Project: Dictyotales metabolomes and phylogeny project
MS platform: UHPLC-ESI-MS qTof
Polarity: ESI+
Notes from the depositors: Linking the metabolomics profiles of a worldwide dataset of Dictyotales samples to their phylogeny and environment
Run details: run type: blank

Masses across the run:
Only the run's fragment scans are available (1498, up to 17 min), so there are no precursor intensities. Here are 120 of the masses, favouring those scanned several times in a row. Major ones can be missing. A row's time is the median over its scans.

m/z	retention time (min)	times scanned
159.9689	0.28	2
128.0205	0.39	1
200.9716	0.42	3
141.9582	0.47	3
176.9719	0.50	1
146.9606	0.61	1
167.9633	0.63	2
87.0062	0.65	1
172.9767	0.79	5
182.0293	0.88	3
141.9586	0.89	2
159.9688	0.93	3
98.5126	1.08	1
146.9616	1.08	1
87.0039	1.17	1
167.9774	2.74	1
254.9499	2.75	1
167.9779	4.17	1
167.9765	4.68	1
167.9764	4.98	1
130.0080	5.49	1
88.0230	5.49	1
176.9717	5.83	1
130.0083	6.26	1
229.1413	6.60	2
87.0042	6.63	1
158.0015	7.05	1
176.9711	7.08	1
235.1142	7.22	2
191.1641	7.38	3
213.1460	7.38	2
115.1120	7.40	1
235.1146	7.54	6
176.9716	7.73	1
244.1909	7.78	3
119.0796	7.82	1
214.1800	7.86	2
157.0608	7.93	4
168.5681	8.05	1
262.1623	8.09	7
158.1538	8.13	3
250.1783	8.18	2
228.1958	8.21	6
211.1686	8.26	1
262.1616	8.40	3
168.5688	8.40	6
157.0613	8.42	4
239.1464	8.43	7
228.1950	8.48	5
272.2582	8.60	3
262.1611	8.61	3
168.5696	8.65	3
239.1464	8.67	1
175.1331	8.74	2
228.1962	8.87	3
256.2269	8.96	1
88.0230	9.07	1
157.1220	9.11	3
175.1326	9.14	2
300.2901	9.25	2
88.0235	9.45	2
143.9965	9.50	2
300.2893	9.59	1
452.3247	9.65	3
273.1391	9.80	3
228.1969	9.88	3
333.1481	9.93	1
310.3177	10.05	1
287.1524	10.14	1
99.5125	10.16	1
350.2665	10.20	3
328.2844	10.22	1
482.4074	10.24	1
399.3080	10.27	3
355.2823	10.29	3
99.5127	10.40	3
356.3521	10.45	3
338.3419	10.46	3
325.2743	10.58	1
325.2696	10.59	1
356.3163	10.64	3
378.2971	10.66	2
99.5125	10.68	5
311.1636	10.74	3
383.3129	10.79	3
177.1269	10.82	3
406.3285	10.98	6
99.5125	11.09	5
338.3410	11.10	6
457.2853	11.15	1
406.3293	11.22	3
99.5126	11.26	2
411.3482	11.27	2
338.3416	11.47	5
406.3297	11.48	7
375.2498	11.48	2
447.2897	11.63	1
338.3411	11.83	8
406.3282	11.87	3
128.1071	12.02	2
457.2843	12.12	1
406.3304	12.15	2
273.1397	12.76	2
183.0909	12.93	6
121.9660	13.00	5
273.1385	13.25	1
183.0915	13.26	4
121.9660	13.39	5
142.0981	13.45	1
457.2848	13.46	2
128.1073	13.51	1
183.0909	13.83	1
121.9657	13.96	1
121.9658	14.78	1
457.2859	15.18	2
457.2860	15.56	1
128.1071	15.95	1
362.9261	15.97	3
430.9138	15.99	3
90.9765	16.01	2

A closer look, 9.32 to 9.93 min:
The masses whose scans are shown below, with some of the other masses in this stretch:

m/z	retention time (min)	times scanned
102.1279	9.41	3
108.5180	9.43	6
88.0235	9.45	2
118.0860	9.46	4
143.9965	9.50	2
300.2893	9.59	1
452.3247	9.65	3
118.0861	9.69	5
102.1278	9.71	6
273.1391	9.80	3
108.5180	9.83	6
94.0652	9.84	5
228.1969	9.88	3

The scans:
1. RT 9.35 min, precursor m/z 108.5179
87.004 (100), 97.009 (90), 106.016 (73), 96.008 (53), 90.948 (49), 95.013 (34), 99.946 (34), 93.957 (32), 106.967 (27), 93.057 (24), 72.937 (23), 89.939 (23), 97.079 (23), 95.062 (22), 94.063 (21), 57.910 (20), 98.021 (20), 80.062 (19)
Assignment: Unassigned.

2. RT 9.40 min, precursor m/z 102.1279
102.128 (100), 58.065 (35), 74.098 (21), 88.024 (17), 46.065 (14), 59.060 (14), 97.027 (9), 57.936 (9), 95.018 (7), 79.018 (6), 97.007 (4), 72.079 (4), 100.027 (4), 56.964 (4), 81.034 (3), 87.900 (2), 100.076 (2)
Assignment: Ion formula C6H16N+; adduct and structure open. A better scan would help confirm this.

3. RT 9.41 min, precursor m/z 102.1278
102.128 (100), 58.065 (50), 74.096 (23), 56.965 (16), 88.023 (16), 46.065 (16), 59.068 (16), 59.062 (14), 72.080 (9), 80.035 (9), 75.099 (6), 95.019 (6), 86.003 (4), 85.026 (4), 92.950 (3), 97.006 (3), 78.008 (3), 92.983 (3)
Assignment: Tentatively Triethylamine, CCN(CC)CC (C6H15N, [M+H]+). (p = 0.64).
Chance of each structure for C6H15N [M+H]+: Triethylamine, CCN(CC)CC: 0.64; none of these: 0.36
Annotated peaks: 46.065 = C2H8N+ loss of C4H8; 58.065 = C3H8N+ loss of C3H8; 72.080 = C4H10N+ loss of C2H6; 74.096 = C4H12N+ loss of C2H4; 102.128 = precursor

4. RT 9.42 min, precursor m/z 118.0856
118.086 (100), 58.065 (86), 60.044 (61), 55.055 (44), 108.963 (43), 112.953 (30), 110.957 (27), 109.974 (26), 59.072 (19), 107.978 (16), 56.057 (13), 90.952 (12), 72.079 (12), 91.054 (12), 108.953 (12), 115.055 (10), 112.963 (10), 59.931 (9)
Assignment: Ion formula probably C5H12NO2+.

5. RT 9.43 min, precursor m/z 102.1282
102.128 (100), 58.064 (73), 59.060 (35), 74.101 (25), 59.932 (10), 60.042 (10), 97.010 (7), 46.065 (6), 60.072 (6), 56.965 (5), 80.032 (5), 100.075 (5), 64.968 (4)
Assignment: Ion formula C6H16N+; adduct and structure open. A better scan would help confirm this.

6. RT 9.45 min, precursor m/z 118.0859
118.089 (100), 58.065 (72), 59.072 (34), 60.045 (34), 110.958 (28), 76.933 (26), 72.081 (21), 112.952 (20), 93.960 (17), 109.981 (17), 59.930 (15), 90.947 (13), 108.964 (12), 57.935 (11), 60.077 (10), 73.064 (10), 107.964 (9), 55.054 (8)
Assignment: Neutral losses: CH3NO to 73.064, CH2O2 to 72.081, C2H4O2 to 58.065. Ranked ion formulas (unconfirmed): C5H12NO2+ 0.24. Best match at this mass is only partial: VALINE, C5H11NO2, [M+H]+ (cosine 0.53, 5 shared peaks).

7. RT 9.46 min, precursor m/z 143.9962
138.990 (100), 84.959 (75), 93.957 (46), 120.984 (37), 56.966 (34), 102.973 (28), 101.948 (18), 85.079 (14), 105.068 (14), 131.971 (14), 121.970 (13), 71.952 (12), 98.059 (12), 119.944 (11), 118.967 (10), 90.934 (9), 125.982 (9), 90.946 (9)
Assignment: Likely inorganic or metal-containing ion. (p = 0.65)

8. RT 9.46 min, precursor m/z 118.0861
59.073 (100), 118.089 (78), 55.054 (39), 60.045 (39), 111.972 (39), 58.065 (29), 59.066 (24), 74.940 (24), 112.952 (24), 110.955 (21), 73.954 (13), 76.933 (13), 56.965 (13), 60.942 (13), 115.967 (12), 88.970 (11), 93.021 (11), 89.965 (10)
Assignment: Neutral losses: C2H4O2 to 58.065.

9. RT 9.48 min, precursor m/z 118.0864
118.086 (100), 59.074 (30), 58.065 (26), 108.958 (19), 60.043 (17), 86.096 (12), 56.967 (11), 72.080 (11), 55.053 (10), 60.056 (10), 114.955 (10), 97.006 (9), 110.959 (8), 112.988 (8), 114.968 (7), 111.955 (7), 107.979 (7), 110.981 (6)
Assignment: Ion formula C5H12NO2+; adduct and structure open.

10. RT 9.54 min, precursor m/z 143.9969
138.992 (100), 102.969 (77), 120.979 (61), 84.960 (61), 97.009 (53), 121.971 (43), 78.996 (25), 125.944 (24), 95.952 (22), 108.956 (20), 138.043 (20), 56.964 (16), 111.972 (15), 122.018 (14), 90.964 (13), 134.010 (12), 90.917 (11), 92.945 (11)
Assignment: Likely inorganic or metal-containing ion. (p = 0.65)

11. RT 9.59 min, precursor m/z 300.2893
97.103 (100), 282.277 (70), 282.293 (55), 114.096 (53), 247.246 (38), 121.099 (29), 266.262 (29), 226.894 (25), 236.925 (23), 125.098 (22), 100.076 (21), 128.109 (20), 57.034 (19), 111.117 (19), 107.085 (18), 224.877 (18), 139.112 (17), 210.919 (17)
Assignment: Ion formula C18H38NO2+; adduct and structure open. Some main peaks are unassigned, so the spectrum may be mixed.

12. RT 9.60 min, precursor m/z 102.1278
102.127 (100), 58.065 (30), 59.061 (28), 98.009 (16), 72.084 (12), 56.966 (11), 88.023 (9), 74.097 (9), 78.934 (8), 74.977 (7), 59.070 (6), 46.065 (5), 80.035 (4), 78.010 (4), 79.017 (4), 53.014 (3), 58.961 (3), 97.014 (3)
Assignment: C6H16N+; most likely C6H15N as [M+H]+. No structure assigned.

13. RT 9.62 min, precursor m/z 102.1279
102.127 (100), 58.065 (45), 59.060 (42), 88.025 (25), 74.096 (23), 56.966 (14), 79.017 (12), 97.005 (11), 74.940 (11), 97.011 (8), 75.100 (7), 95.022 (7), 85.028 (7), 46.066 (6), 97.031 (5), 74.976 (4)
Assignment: Ion formula C6H16N+; adduct and structure open. A better scan would help confirm this.

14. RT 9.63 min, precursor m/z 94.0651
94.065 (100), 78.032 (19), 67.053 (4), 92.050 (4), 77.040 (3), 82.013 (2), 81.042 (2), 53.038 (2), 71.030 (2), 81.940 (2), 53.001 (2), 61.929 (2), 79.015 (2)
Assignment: Ion formula C6H8N+; adduct and structure open. A better scan would help confirm this.

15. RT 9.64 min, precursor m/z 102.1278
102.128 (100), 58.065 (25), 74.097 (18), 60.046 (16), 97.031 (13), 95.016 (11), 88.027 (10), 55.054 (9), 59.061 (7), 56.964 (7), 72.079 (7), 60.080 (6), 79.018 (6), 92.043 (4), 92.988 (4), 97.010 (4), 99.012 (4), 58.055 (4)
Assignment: C6H16N+; most likely C6H15N as [M+H]+. No structure assigned.

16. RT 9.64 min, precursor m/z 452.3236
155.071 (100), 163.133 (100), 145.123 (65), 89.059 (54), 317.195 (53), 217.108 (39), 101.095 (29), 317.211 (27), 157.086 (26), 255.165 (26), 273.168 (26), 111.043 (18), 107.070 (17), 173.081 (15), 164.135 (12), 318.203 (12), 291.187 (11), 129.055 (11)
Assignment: Tentatively Bis[2-(2-butoxyethoxy)ethyl] hexandioate, CCCCOCCOCCOC(=O)CCCCC(=O)OCCOCCOCCCC (C22H42O8, [M+NH4]+). (p = 0.54).
Chance of each structure for C22H42O8 [M+NH4]+: Bis[2-(2-butoxyethoxy)ethyl] hexandioate, CCCCOCCOCCOC(=O)CCCCC(=O)OCCOCCOCCCC: 0.54; bis[2-(2-butoxyethoxy)ethyl] 2-propylpropanedioate, CCCCOCCOCCOC(=O)C(CCC)C(=O)OCCOCCOCCCC: 0.03; none of these: 0.43
Annotated peaks: 89.059 = C4H9O2+; 101.095 = C6H13O+; 107.070 = C4H11O3+; 111.043 = C6H7O2+; 129.055 = C6H9O3+; 145.123 = C8H17O2+; 155.071 = C8H11O3+; 157.086 = C8H13O3+; 163.133 = C8H19O3+; 173.081 = C8H13O4+; 217.108 = C10H17O5+

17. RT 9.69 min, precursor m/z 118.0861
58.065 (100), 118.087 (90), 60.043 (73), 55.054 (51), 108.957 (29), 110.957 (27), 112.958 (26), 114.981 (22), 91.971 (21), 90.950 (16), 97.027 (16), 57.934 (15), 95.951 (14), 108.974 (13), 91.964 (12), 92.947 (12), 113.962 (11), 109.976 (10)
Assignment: Ion formula C5H12NO2+; adduct and structure open.

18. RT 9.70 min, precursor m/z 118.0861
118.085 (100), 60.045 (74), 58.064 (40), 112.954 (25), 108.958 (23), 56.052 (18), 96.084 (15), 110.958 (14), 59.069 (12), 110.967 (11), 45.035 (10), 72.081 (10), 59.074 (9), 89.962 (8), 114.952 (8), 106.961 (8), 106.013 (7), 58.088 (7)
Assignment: Neutral losses: CH2O2 to 72.081, C2H4O2 to 58.064.

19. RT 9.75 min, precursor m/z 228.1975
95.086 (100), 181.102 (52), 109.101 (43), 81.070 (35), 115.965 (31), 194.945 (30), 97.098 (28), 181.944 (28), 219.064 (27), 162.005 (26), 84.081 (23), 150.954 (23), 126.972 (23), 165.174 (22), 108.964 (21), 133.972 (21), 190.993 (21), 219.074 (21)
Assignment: Unassigned.

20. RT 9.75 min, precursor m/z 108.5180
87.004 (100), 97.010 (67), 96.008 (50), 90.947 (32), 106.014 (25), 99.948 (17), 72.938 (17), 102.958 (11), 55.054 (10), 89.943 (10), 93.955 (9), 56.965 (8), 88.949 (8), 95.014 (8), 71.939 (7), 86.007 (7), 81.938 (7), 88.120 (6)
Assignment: No annotation.

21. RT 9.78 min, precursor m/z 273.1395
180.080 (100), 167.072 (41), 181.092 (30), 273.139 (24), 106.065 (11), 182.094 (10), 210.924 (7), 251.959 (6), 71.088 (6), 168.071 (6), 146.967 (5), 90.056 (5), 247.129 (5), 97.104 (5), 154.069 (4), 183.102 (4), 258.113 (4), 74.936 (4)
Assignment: Ion formula probably C19H17N2+. A better scan would help confirm this. (p = 0.79).
Annotated peaks: 106.065 = C7H8N+; 167.072 = C12H9N+•; 180.080 = C13H10N+ loss of C6H7N; 273.139 = precursor

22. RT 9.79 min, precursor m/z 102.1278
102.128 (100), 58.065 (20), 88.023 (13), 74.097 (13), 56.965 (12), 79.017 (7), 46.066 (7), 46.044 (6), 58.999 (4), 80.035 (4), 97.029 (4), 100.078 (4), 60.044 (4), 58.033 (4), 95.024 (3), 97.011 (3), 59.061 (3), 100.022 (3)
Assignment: Tentatively Triethylamine, CCN(CC)CC (C6H15N, [M+H]+).

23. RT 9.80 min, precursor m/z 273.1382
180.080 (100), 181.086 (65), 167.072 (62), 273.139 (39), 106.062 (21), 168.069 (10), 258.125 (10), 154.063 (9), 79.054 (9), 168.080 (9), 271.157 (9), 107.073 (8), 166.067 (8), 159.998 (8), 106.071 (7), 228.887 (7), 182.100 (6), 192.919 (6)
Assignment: Ion formula probably C19H17N2+. A better scan would help confirm this. (p = 0.82).
Annotated peaks: 79.054 = C6H7+; 167.072 = C12H9N+•; 180.080 = C13H10N+ loss of C6H7N; 273.139 = precursor

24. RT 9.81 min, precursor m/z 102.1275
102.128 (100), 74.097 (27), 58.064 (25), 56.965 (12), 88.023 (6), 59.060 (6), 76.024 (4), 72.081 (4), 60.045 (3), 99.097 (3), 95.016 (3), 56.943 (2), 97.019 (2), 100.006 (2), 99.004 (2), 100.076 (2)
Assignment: Ion formula C6H16N+; adduct and structure open. A better scan would help confirm this.

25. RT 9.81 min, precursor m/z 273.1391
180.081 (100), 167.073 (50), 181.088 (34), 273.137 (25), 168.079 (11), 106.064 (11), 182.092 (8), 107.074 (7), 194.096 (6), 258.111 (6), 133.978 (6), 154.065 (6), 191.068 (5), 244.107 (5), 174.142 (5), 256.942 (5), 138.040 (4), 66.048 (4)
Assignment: Ion formula probably C19H17N2+. A better scan would help confirm this. (p = 0.81).
Annotated peaks: 106.064 = C7H8N+; 154.065 = C11H8N+; 167.073 = C12H9N+•; 180.081 = C13H10N+ loss of C6H7N; 181.088 = C13H11N+•; 194.096 = C14H12N+ loss of C5H5N; 273.137 = precursor

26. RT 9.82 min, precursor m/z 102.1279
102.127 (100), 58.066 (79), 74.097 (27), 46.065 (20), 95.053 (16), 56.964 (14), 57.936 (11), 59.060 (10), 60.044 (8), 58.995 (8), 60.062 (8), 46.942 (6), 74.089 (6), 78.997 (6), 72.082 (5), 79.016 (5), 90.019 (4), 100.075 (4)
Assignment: C6H16N+; most likely C6H15N as [M+H]+. No structure assigned. A better scan would help confirm this. (p = 0.91).
Chance of each structure for C6H15N [M+H]+: Triethylamine, CCN(CC)CC: 0.46; none of these: 0.54
Annotated peaks: 46.065 = C2H8N+ loss of C4H8; 58.066 = C3H8N+ loss of C3H8; 74.097 = C4H12N+ loss of C2H4; 102.127 = precursor

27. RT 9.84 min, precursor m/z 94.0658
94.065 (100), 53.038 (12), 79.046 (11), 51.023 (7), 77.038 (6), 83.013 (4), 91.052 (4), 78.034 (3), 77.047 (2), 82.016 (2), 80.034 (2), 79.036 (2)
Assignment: Not annotated.

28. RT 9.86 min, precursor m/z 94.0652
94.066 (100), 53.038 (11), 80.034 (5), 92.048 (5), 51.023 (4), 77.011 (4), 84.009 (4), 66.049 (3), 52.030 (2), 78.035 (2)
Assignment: Ion formula probably C6H8N+.

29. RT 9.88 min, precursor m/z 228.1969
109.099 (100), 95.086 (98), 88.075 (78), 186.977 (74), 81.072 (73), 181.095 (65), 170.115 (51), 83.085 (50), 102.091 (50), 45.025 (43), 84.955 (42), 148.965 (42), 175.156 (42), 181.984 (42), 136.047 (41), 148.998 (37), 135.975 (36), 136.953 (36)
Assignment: Ion formula C13H26NO2+; adduct and structure open. A better scan would help confirm this. Some main peaks are unassigned, so the spectrum may be mixed.

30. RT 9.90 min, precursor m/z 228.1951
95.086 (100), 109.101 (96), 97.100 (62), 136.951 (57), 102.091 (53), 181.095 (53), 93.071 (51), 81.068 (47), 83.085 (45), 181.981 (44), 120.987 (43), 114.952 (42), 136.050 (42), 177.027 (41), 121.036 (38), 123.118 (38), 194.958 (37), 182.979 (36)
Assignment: Ion formula C13H26NO2+; adduct and structure open. Some main peaks are unassigned, so the spectrum may be mixed.

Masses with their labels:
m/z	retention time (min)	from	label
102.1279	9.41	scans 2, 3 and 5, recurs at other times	tentatively Triethylamine, C6H15N [M+H]+, usually a lab contaminant (perhaps background, or a peak's tail)
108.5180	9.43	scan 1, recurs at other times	unknown (perhaps background, or a peak's tail)
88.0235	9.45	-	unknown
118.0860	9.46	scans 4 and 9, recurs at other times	tentatively C5H12NO2+ (perhaps background, or a peak's tail)
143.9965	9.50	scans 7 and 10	probably an inorganic or metal-containing ion
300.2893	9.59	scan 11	probably C18H38NO2+ (the spectrum may be mixed)
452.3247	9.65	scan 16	tentatively Bis[2-(2-butoxyethoxy)ethyl] hexandioate, C22H42O8 [M+NH4]+, usually a lab contaminant
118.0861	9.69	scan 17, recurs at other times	probably C5H12NO2+ (perhaps background, or a peak's tail)
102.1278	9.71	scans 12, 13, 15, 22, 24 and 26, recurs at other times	tentatively Triethylamine, C6H15N [M+H]+, usually a lab contaminant (perhaps background, or a peak's tail)
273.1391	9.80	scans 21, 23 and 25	tentatively C19H17N2+
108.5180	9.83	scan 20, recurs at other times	unknown (perhaps background, or a peak's tail)
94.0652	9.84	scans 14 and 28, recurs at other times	probably C6H8N+ (perhaps background, or a peak's tail)
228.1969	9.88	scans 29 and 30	probably C13H26NO2+ (the spectrum may be mixed)